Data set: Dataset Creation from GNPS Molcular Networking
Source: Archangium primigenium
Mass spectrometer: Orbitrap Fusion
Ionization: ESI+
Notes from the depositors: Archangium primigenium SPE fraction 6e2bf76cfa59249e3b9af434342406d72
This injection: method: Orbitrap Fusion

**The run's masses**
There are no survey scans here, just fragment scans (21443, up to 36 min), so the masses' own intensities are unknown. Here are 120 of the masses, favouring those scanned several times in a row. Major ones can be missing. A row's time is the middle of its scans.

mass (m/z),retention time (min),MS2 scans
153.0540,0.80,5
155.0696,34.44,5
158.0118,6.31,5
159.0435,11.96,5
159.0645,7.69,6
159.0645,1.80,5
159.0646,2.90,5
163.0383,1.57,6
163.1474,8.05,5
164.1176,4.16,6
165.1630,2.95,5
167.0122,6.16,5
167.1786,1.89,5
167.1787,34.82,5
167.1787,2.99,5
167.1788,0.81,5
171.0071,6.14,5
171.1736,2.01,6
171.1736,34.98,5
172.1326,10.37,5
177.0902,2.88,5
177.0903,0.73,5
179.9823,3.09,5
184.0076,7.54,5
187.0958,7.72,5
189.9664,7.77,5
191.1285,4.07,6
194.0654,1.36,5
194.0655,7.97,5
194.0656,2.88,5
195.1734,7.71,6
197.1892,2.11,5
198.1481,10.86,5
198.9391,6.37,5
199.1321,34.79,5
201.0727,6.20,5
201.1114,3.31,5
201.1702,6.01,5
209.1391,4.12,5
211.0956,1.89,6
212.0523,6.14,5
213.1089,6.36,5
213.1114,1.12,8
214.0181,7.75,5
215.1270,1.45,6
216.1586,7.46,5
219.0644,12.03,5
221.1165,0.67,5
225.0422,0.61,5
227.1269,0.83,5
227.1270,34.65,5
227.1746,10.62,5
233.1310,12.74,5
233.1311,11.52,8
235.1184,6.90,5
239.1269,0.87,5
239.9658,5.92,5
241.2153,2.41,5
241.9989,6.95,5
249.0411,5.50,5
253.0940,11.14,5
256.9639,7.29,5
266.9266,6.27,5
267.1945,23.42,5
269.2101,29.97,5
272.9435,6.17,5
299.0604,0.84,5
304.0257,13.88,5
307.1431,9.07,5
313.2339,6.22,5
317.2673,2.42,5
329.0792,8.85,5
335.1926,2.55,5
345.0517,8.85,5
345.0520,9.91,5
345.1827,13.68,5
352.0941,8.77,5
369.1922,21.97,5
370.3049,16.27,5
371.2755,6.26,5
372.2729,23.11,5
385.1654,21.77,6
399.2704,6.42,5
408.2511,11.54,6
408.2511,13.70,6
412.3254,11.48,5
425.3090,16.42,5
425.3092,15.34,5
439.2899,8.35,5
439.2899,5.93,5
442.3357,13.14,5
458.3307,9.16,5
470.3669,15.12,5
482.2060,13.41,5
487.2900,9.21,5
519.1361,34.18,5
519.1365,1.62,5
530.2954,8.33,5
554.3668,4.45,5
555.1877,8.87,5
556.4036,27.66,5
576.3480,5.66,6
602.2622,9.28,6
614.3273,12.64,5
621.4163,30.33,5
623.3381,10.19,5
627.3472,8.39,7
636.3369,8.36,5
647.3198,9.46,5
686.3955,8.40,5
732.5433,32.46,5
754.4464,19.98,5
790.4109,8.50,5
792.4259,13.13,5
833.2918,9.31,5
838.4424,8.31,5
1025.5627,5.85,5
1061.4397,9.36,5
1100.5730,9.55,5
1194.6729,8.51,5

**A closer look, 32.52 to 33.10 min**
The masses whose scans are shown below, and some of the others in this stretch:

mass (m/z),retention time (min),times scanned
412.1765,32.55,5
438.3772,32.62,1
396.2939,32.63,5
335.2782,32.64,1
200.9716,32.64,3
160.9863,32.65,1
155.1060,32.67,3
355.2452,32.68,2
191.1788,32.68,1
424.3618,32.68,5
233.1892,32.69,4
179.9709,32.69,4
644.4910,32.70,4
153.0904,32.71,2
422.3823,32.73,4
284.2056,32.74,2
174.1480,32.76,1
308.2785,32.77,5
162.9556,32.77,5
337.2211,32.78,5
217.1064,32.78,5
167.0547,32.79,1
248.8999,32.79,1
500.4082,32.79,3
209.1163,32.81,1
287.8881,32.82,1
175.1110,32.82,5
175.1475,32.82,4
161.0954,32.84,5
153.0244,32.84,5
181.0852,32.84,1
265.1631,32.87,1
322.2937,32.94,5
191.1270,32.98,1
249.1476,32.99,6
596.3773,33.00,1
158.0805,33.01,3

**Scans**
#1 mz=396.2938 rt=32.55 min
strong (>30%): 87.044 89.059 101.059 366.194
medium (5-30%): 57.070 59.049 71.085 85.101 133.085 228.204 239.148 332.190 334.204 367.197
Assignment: C19H42NO7+; most likely C19H38O7 as [M+NH4]+. No structure assigned. (p = 0.81).
Peak assignments: 239.148 = C10H23O6+; 133.085 = C6H13O3+; 101.059 = C5H9O2+; 89.059 = C4H9O2+; 87.044 = C4H7O2+; 85.101 = C6H13+; 71.085 = C5H11+; 59.049 = C3H7O+; 57.070 = C4H9+

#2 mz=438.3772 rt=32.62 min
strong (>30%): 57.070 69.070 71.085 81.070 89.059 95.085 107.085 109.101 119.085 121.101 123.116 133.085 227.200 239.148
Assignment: Ion formula probably C23H52NO6+. The call may need more than this one scan. (p = 0.75).
Peak assignments: 239.148 = C10H23O6+; 227.200 = C14H27O2+; 123.116 = C9H15+; 121.101 = C9H13+; 119.085 = C9H11+; 109.101 = C8H13+; 107.085 = C8H11+; 95.085 = C7H11+; 81.070 = C6H9+; 71.085 = C5H11+; 69.070 = C5H9+; 57.070 = C4H9+

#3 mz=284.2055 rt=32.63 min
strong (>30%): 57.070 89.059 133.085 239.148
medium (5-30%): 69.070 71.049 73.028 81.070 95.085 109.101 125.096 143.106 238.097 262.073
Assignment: Ion formula probably C12H30NO6+. The call may need more than this one scan. (p = 0.70).
Peak assignments: 239.148 = C10H23O6+ (C2H7N lost); 143.106 = C8H15O2+; 133.085 = C6H13O3+; 125.096 = C8H13O+; 109.101 = C8H13+; 95.085 = C7H11+; 89.059 = C4H9O2+; 81.070 = C6H9+; 73.028 = C3H5O2+; 71.049 = C4H7O+; 69.070 = C5H9+; 57.070 = C4H9+
Chance of each structure for C12H26O6 [M+NH4]+: 3,6,9,12,15-Pentaoxaheptadecan-1-ol, CCOCCOCCOCCOCCOCCO (34%); not listed (66%)

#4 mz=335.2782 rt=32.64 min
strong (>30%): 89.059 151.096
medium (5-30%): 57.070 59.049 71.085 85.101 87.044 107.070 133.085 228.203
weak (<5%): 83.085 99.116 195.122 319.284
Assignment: Tentatively 2-[2-[2-(2-decoxyethoxy)ethoxy]ethoxy]ethanol, CCCCCCCCCCOCCOCCOCCOCCO or a related isomer (C18H38O5, [M+H]+). (p = 0.68). Likely class: Organooxygen compounds.
Peak assignments: 151.096 = C6H15O4+; 107.070 = C4H11O3+; 99.116 = C7H15+; 87.044 = C4H7O2+; 85.101 = C6H13+; 71.085 = C5H11+; 59.049 = C3H7O+; 57.070 = C4H9+

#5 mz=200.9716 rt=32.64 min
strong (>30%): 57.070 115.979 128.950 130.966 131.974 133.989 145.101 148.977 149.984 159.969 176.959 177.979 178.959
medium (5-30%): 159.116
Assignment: Reads as inorganic or metal-containing ion. (p = 0.80)

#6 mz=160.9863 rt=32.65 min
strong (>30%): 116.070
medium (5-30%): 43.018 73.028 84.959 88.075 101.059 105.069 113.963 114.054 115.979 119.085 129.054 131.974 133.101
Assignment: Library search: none. No confident formula.

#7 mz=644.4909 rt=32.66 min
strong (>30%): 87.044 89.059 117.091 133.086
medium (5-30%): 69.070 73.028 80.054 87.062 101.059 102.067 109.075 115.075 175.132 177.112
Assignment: Ion formula probably C32H70NO11+. This scan alone may not settle the call. (p = 0.70).
Peak assignments: 177.112 = C8H17O4+; 175.132 = C9H19O3+; 133.086 = C6H13O3+; 117.091 = C6H13O2+; 115.075 = C6H11O2+; 101.059 = C5H9O2+; 89.059 = C4H9O2+; 87.044 = C4H7O2+; 73.028 = C3H5O2+; 69.070 = C5H9+
Chance of each structure for C32H66O11 [M+NH4]+: CCCCCCCCCCCCOCCOCCOCCOCCOCCOCCOCCOCCOCCOCCO (28%); not listed (72%)

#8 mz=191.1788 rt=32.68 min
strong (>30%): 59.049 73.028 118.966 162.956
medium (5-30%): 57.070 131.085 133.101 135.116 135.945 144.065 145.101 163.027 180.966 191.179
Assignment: Ion formula probably C14H23+. The call may need more than this one scan. Some main peaks are unassigned, so the spectrum may be mixed.

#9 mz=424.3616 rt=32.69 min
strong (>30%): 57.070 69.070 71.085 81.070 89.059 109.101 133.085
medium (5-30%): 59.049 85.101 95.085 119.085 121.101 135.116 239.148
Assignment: Likely Laureth-5, CCCCCCCCCCCCOCCOCCOCCOCCOCCO or a close isomer (C22H46O6, [M+NH4]+). (p = 0.76).
Peak assignments: 239.148 = C10H23O6+; 135.116 = C10H15+; 121.101 = C9H13+; 119.085 = C9H11+; 109.101 = C8H13+; 95.085 = C7H11+; 85.101 = C6H13+; 81.070 = C6H9+; 71.085 = C5H11+; 69.070 = C5H9+; 59.049 = C3H7O+; 57.070 = C4H9+
Chance of each structure for C22H46O6 [M+NH4]+: Laureth-5, CCCCCCCCCCCCOCCOCCOCCOCCOCCO (26%); CCCCCCC(C)CCCCOCCOCCOCCOCCOCCO (3%); CCCCCCCCC(C)CCOCCOCCOCCOCCOCCO (3%); not listed (68%)

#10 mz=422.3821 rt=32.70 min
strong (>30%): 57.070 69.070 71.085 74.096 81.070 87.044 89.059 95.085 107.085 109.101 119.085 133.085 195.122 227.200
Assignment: Ion formula probably C23H52NO5+. The call may need more than this one scan. (p = 0.59).
Peak assignments: 227.200 = C14H27O2+; 195.122 = C8H19O5+; 119.085 = C9H11+; 109.101 = C8H13+; 107.085 = C8H11+; 95.085 = C7H11+; 87.044 = C4H7O2+; 81.070 = C6H9+; 71.085 = C5H11+; 69.070 = C5H9+; 57.070 = C4H9+

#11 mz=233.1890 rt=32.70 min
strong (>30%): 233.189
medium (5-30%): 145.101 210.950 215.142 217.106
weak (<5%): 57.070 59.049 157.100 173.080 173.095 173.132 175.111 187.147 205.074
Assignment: Ion formula probably C16H25O+. The call may need more than this one scan. (p = 0.84).
Peak assignments: 233.189 = C16H25O+ precursor; 187.147 = C14H19+ (C2H6O lost); 175.111 = C12H15O+ (C4H10 lost); 173.132 = C13H17+ (C3H8O lost); 145.101 = C11H13+ (C5H12O lost); 59.049 = C3H7O+; 57.070 = C4H9+

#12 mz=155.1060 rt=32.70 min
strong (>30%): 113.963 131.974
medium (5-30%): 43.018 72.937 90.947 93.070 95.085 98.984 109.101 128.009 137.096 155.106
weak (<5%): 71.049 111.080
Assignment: C9H15O2+; most likely C9H14O2 as [M+H]+. No structure assigned. Some main peaks are unassigned, so the spectrum may be mixed.

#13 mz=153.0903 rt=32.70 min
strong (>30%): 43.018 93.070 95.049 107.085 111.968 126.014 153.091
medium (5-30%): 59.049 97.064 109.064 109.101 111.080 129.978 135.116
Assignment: C9H13O2+; most likely C9H12O2 as [M+H]+. No structure assigned. (p = 0.94).
Peak assignments: 153.091 = C9H13O2+ precursor; 111.080 = C7H11O+ (C2H2O lost); 109.101 = C8H13+ (CO2 lost); 109.064 = C7H9O+ (C2H4O lost); 107.085 = C8H11+ (CH2O2 lost); 97.064 = C6H9O+ (C3H4O lost); 95.049 = C6H7O+ (C3H6O lost); 93.070 = C7H9+ (C2H4O2 lost); 59.049 = C3H7O+ (C6H6O lost); 43.018 = C2H3O+

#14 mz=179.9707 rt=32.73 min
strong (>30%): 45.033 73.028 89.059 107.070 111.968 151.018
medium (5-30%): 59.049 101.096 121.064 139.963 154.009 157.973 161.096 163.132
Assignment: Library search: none. No confident formula.

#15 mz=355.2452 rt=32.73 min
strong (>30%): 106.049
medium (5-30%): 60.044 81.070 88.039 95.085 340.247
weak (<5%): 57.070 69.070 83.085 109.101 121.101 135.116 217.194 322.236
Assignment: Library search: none. No confident formula. By mass alone: 106.049 C3H8NO3+, 95.085 C7H11+, 88.039 C3H6NO2+, 81.070 C6H9+, 60.044 C2H6NO+.

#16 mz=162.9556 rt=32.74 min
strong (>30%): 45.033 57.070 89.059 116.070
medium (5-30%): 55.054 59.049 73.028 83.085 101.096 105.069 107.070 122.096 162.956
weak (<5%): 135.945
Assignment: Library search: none. No confident formula.

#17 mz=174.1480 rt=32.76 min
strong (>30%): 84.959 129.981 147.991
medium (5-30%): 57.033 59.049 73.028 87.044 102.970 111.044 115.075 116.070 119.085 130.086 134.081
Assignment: Ion formula probably C9H20NO2+. Some main peaks are unassigned, so the spectrum may be mixed.

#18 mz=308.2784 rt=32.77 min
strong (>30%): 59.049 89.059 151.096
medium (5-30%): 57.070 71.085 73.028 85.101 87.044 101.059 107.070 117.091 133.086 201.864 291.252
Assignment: Tentatively 2-[2-(2-decoxyethoxy)ethoxy]ethanol, CCCCCCCCCCOCCOCCOCCO or a related isomer (C16H34O4, [M+NH4]+). (p = 0.51). Likely class: Organooxygen compounds.
Peak assignments: 291.252 = C16H35O4+ (NH3 lost); 151.096 = C6H15O4+; 117.091 = C6H13O2+; 107.070 = C4H11O3+; 101.059 = C5H9O2+; 87.044 = C4H7O2+; 85.101 = C6H13+; 73.028 = C3H5O2+; 71.085 = C5H11+; 59.049 = C3H7O+; 57.070 = C4H9+
Chance of each structure for C16H34O4 [M+NH4]+: 2-[2-(2-decoxyethoxy)ethoxy]ethanol, CCCCCCCCCCOCCOCCOCCO (14%); not listed (86%)

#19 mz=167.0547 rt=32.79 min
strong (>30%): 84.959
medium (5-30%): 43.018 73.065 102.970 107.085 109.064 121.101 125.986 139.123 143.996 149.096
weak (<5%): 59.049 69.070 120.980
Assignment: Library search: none. No confident formula. By mass alone: 43.018 C2H3O+.

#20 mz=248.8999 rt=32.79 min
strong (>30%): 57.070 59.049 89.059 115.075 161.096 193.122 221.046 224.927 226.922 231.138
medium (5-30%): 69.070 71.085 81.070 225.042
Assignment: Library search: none. No confident formula.

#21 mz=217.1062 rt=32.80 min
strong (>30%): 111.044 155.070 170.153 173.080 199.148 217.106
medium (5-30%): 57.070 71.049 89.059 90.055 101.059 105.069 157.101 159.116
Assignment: Tentatively Lactone G (AA-DEG), O=C1CCCCC(=O)OCCOCCO1 or a related isomer (C10H16O5, [M+H]+). (p = 0.53).
Peak assignments: 217.106 = C10H17O5+ precursor; 173.080 = C8H13O4+ (C2H4O lost); 155.070 = C8H11O3+ (C2H6O2 lost); 111.044 = C6H7O2+; 105.069 = C8H9+; 101.059 = C5H9O2+; 89.059 = C4H9O2+; 71.049 = C4H7O+; 57.070 = C4H9+
Chance of each structure for C10H16O5 [M+H]+: Lactone G (AA-DEG), O=C1CCCCC(=O)OCCOCCO1 (25%); not listed (75%)

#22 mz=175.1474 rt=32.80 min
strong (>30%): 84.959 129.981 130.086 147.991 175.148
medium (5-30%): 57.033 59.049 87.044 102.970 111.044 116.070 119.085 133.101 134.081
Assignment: Ion formula probably C13H19+. May be an in-source fragment. Some main peaks are unassigned, so the spectrum may be mixed.

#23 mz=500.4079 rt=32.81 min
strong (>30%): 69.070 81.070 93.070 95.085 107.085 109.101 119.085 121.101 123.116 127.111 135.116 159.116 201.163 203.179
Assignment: C32H54NO3+; most likely C32H50O3 as [M+NH4]+. No structure assigned. (p = 0.81).
Peak assignments: 203.179 = C15H23+; 201.163 = C15H21+; 159.116 = C12H15+; 135.116 = C10H15+; 127.111 = C8H15O+; 123.116 = C9H15+; 121.101 = C9H13+; 119.085 = C9H11+; 109.101 = C8H13+; 107.085 = C8H11+; 95.085 = C7H11+; 93.070 = C7H9+; 81.070 = C6H9+; 69.070 = C5H9+

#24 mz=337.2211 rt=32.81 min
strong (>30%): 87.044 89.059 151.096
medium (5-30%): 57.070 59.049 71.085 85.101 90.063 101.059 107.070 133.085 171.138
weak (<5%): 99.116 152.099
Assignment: C16H33O7+; most likely C16H32O7 as [M+H]+. No structure assigned. (p = 0.88).
Peak assignments: 171.138 = C10H19O2+; 151.096 = C6H15O4+; 133.085 = C6H13O3+; 107.070 = C4H11O3+; 101.059 = C5H9O2+; 89.059 = C4H9O2+; 87.044 = C4H7O2+; 85.101 = C6H13+; 71.085 = C5H11+; 59.049 = C3H7O+; 57.070 = C4H9+

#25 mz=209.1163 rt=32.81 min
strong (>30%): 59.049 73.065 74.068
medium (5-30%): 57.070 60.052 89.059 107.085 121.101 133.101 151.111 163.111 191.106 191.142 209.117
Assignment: C12H17O3+; most likely C12H16O3 as [M+H]+. No structure assigned. (p = 0.86).
Peak assignments: 209.117 = C12H17O3+ precursor; 191.106 = C12H15O2+ (H2O lost); 163.111 = C11H15O+ (CH2O2 lost); 151.111 = C10H15O+ (C2H2O2 lost); 133.101 = C10H13+ (C2H4O3 lost); 121.101 = C9H13+ (C3H4O3 lost); 107.085 = C8H11+; 73.065 = C4H9O+; 59.049 = C3H7O+; 57.070 = C4H9+

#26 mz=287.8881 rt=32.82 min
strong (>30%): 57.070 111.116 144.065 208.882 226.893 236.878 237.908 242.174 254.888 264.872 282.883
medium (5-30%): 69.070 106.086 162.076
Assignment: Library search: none. No confident formula. By mass alone: 69.070 C5H9+, 57.070 C4H9+.

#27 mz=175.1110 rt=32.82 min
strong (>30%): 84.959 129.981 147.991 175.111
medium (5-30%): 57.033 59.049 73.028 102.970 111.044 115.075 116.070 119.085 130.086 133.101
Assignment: The ion is C12H15O+. May be an in-source fragment. Some main peaks are unassigned, so the spectrum may be mixed.

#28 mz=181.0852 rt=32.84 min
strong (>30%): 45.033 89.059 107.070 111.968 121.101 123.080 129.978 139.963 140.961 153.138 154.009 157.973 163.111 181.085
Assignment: C10H13O3+; most likely C10H12O3 as [M+H]+. No structure assigned.

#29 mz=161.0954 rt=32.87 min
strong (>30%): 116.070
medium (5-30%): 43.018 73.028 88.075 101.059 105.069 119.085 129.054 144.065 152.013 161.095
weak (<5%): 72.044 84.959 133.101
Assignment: The ion is C11H13O+. Another ion of the same compound would help confirm this. Some main peaks are unassigned, so the spectrum may be mixed.

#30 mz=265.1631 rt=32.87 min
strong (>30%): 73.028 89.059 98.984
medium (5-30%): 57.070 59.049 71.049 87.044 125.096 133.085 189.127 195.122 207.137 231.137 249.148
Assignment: C12H25O6+; most likely C12H24O6 as [M+H]+. No structure assigned. (p = 0.78).
Peak assignments: 195.122 = C8H19O5+ (C4H6O lost); 133.085 = C6H13O3+; 125.096 = C8H13O+; 89.059 = C4H9O2+; 87.044 = C4H7O2+; 73.028 = C3H5O2+; 71.049 = C4H7O+; 59.049 = C3H7O+; 57.070 = C4H9+

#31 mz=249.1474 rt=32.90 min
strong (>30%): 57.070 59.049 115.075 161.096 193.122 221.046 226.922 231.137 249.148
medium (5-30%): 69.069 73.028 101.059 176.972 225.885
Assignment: C15H21O3+; most likely C15H20O3 as [M+H]+. No structure assigned. (p = 0.90).
Peak assignments: 249.148 = C15H21O3+ precursor; 231.137 = C15H19O2+ (H2O lost); 193.122 = C12H17O2+ (C3H4O lost); 161.096 = C11H13O+ (C4H8O2 lost); 115.075 = C6H11O2+; 101.059 = C5H9O2+; 73.028 = C3H5O2+; 69.069 = C5H9+; 59.049 = C3H7O+; 57.070 = C4H9+

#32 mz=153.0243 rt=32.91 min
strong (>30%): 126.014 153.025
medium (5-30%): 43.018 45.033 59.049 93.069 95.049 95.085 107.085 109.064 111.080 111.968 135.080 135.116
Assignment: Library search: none. No confident formula. Losses from the precursor: HCN to 126.014.

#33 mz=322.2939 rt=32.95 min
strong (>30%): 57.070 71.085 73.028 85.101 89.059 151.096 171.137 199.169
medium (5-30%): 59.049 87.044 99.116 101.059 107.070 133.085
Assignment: Tentatively 2-[2-(2-undecoxyethoxy)ethoxy]ethanol, CCCCCCCCCCCOCCOCCOCCO or a related isomer (C17H36O4, [M+NH4]+). (p = 0.50).
Peak assignments: 171.137 = C10H19O2+; 151.096 = C6H15O4+; 107.070 = C4H11O3+; 101.059 = C5H9O2+; 99.116 = C7H15+; 87.044 = C4H7O2+; 85.101 = C6H13+; 73.028 = C3H5O2+; 71.085 = C5H11+; 59.049 = C3H7O+; 57.070 = C4H9+

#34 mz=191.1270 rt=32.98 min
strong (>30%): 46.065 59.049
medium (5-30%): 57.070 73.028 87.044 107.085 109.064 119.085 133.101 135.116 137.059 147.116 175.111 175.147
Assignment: C9H19O4+; most likely C9H18O4 as [M+H]+. No structure assigned. (p = 0.81).
Peak assignments: 119.085 = C9H11+; 109.064 = C7H9O+; 107.085 = C8H11+; 87.044 = C4H7O2+; 73.028 = C3H5O2+; 59.049 = C3H7O+; 57.070 = C4H9+

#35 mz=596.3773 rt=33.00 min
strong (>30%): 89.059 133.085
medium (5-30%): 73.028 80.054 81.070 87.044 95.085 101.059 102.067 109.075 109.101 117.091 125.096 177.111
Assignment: Ion formula probably C32H54NO9+. The call may need more than this one scan. (p = 0.78).
Peak assignments: 125.096 = C8H13O+; 117.091 = C6H13O2+; 109.101 = C8H13+; 101.059 = C5H9O2+; 95.085 = C7H11+; 87.044 = C4H7O2+; 81.070 = C6H9+; 73.028 = C3H5O2+

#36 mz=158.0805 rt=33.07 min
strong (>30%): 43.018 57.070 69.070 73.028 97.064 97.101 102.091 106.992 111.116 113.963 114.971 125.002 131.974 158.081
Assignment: Ion formula probably C7H12NO3+. The call may need more than this one scan.

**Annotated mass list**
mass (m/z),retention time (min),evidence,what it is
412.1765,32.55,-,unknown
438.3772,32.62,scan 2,tentatively C23H52NO6+
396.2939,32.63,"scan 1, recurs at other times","probably C19H38O7 [M+NH4]+ (perhaps background, or a peak's tail)"
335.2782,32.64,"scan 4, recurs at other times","tentatively 2-[2-[2-(2-decoxyethoxy)ethoxy]ethoxy]ethanol or an isomer, C18H38O5 [M+H]+, usually a lab contaminant (perhaps background, or a peak's tail)"
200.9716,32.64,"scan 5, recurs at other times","probably an inorganic or metal-containing ion (perhaps background, or a peak's tail)"
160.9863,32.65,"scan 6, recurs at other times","unknown (perhaps background, or a peak's tail)"
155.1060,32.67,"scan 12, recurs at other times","probably C9H14O2 [M+H]+ (the spectrum may be mixed) (perhaps background, or a peak's tail)"
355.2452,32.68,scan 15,unknown
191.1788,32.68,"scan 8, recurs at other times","tentatively C14H23+ (the spectrum may be mixed) (perhaps background, or a peak's tail)"
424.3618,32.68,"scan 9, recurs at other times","likely Laureth-5 or an isomer, C22H46O6 [M+NH4]+, usually a lab contaminant (perhaps background, or a peak's tail)"
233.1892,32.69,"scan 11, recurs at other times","tentatively C16H25O+ (perhaps background, or a peak's tail)"
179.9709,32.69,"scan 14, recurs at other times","unknown (perhaps background, or a peak's tail)"
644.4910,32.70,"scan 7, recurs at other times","tentatively C32H70NO11+ (perhaps background, or a peak's tail)"
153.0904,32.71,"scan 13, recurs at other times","probably C9H12O2 [M+H]+ (perhaps background, or a peak's tail)"
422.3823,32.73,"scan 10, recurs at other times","tentatively C23H52NO5+ (perhaps background, or a peak's tail)"
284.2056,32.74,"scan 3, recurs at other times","tentatively C12H30NO6+ (perhaps background, or a peak's tail)"
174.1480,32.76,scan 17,tentatively C9H20NO2+ (the spectrum may be mixed)
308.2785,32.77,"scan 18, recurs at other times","tentatively 2-[2-(2-decoxyethoxy)ethoxy]ethanol or an isomer, C16H34O4 [M+NH4]+, usually a lab contaminant (perhaps background, or a peak's tail)"
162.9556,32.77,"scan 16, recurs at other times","unknown (perhaps background, or a peak's tail)"
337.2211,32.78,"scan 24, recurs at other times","probably C16H32O7 [M+H]+ (perhaps background, or a peak's tail)"
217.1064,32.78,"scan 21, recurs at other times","tentatively Lactone G (AA-DEG) or an isomer, C10H16O5 [M+H]+, usually a lab contaminant (perhaps background, or a peak's tail)"
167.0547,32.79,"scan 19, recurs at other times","unknown (perhaps background, or a peak's tail)"
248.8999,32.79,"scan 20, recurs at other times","unknown (perhaps background, or a peak's tail)"
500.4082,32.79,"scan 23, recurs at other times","probably C32H50O3 [M+NH4]+ (perhaps background, or a peak's tail)"
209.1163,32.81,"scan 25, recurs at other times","probably C12H16O3 [M+H]+ (perhaps background, or a peak's tail)"
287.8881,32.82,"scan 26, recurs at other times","unknown (perhaps background, or a peak's tail)"
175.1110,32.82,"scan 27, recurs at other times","probably C12H15O+ (the spectrum may be mixed) (perhaps background, or a peak's tail)"
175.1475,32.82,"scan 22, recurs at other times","tentatively C13H19+ (the spectrum may be mixed) (perhaps background, or a peak's tail)"
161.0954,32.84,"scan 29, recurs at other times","probably C11H13O+ (the spectrum may be mixed) (perhaps background, or a peak's tail)"
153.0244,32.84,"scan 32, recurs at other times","unknown (perhaps background, or a peak's tail)"
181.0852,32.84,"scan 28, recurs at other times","probably C10H12O3 [M+H]+ (perhaps background, or a peak's tail)"
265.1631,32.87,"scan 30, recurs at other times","probably C12H24O6 [M+H]+ (perhaps background, or a peak's tail)"
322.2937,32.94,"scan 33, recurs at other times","tentatively 2-[2-(2-undecoxyethoxy)ethoxy]ethanol or an isomer, C17H36O4 [M+NH4]+, usually a lab contaminant (perhaps background, or a peak's tail)"
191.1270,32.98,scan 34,probably C9H18O4 [M+H]+
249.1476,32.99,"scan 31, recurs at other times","probably C15H20O3 [M+H]+ (perhaps background, or a peak's tail)"
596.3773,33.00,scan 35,tentatively C32H54NO9+
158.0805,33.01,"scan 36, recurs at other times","tentatively C7H12NO3+ (perhaps background, or a peak's tail)"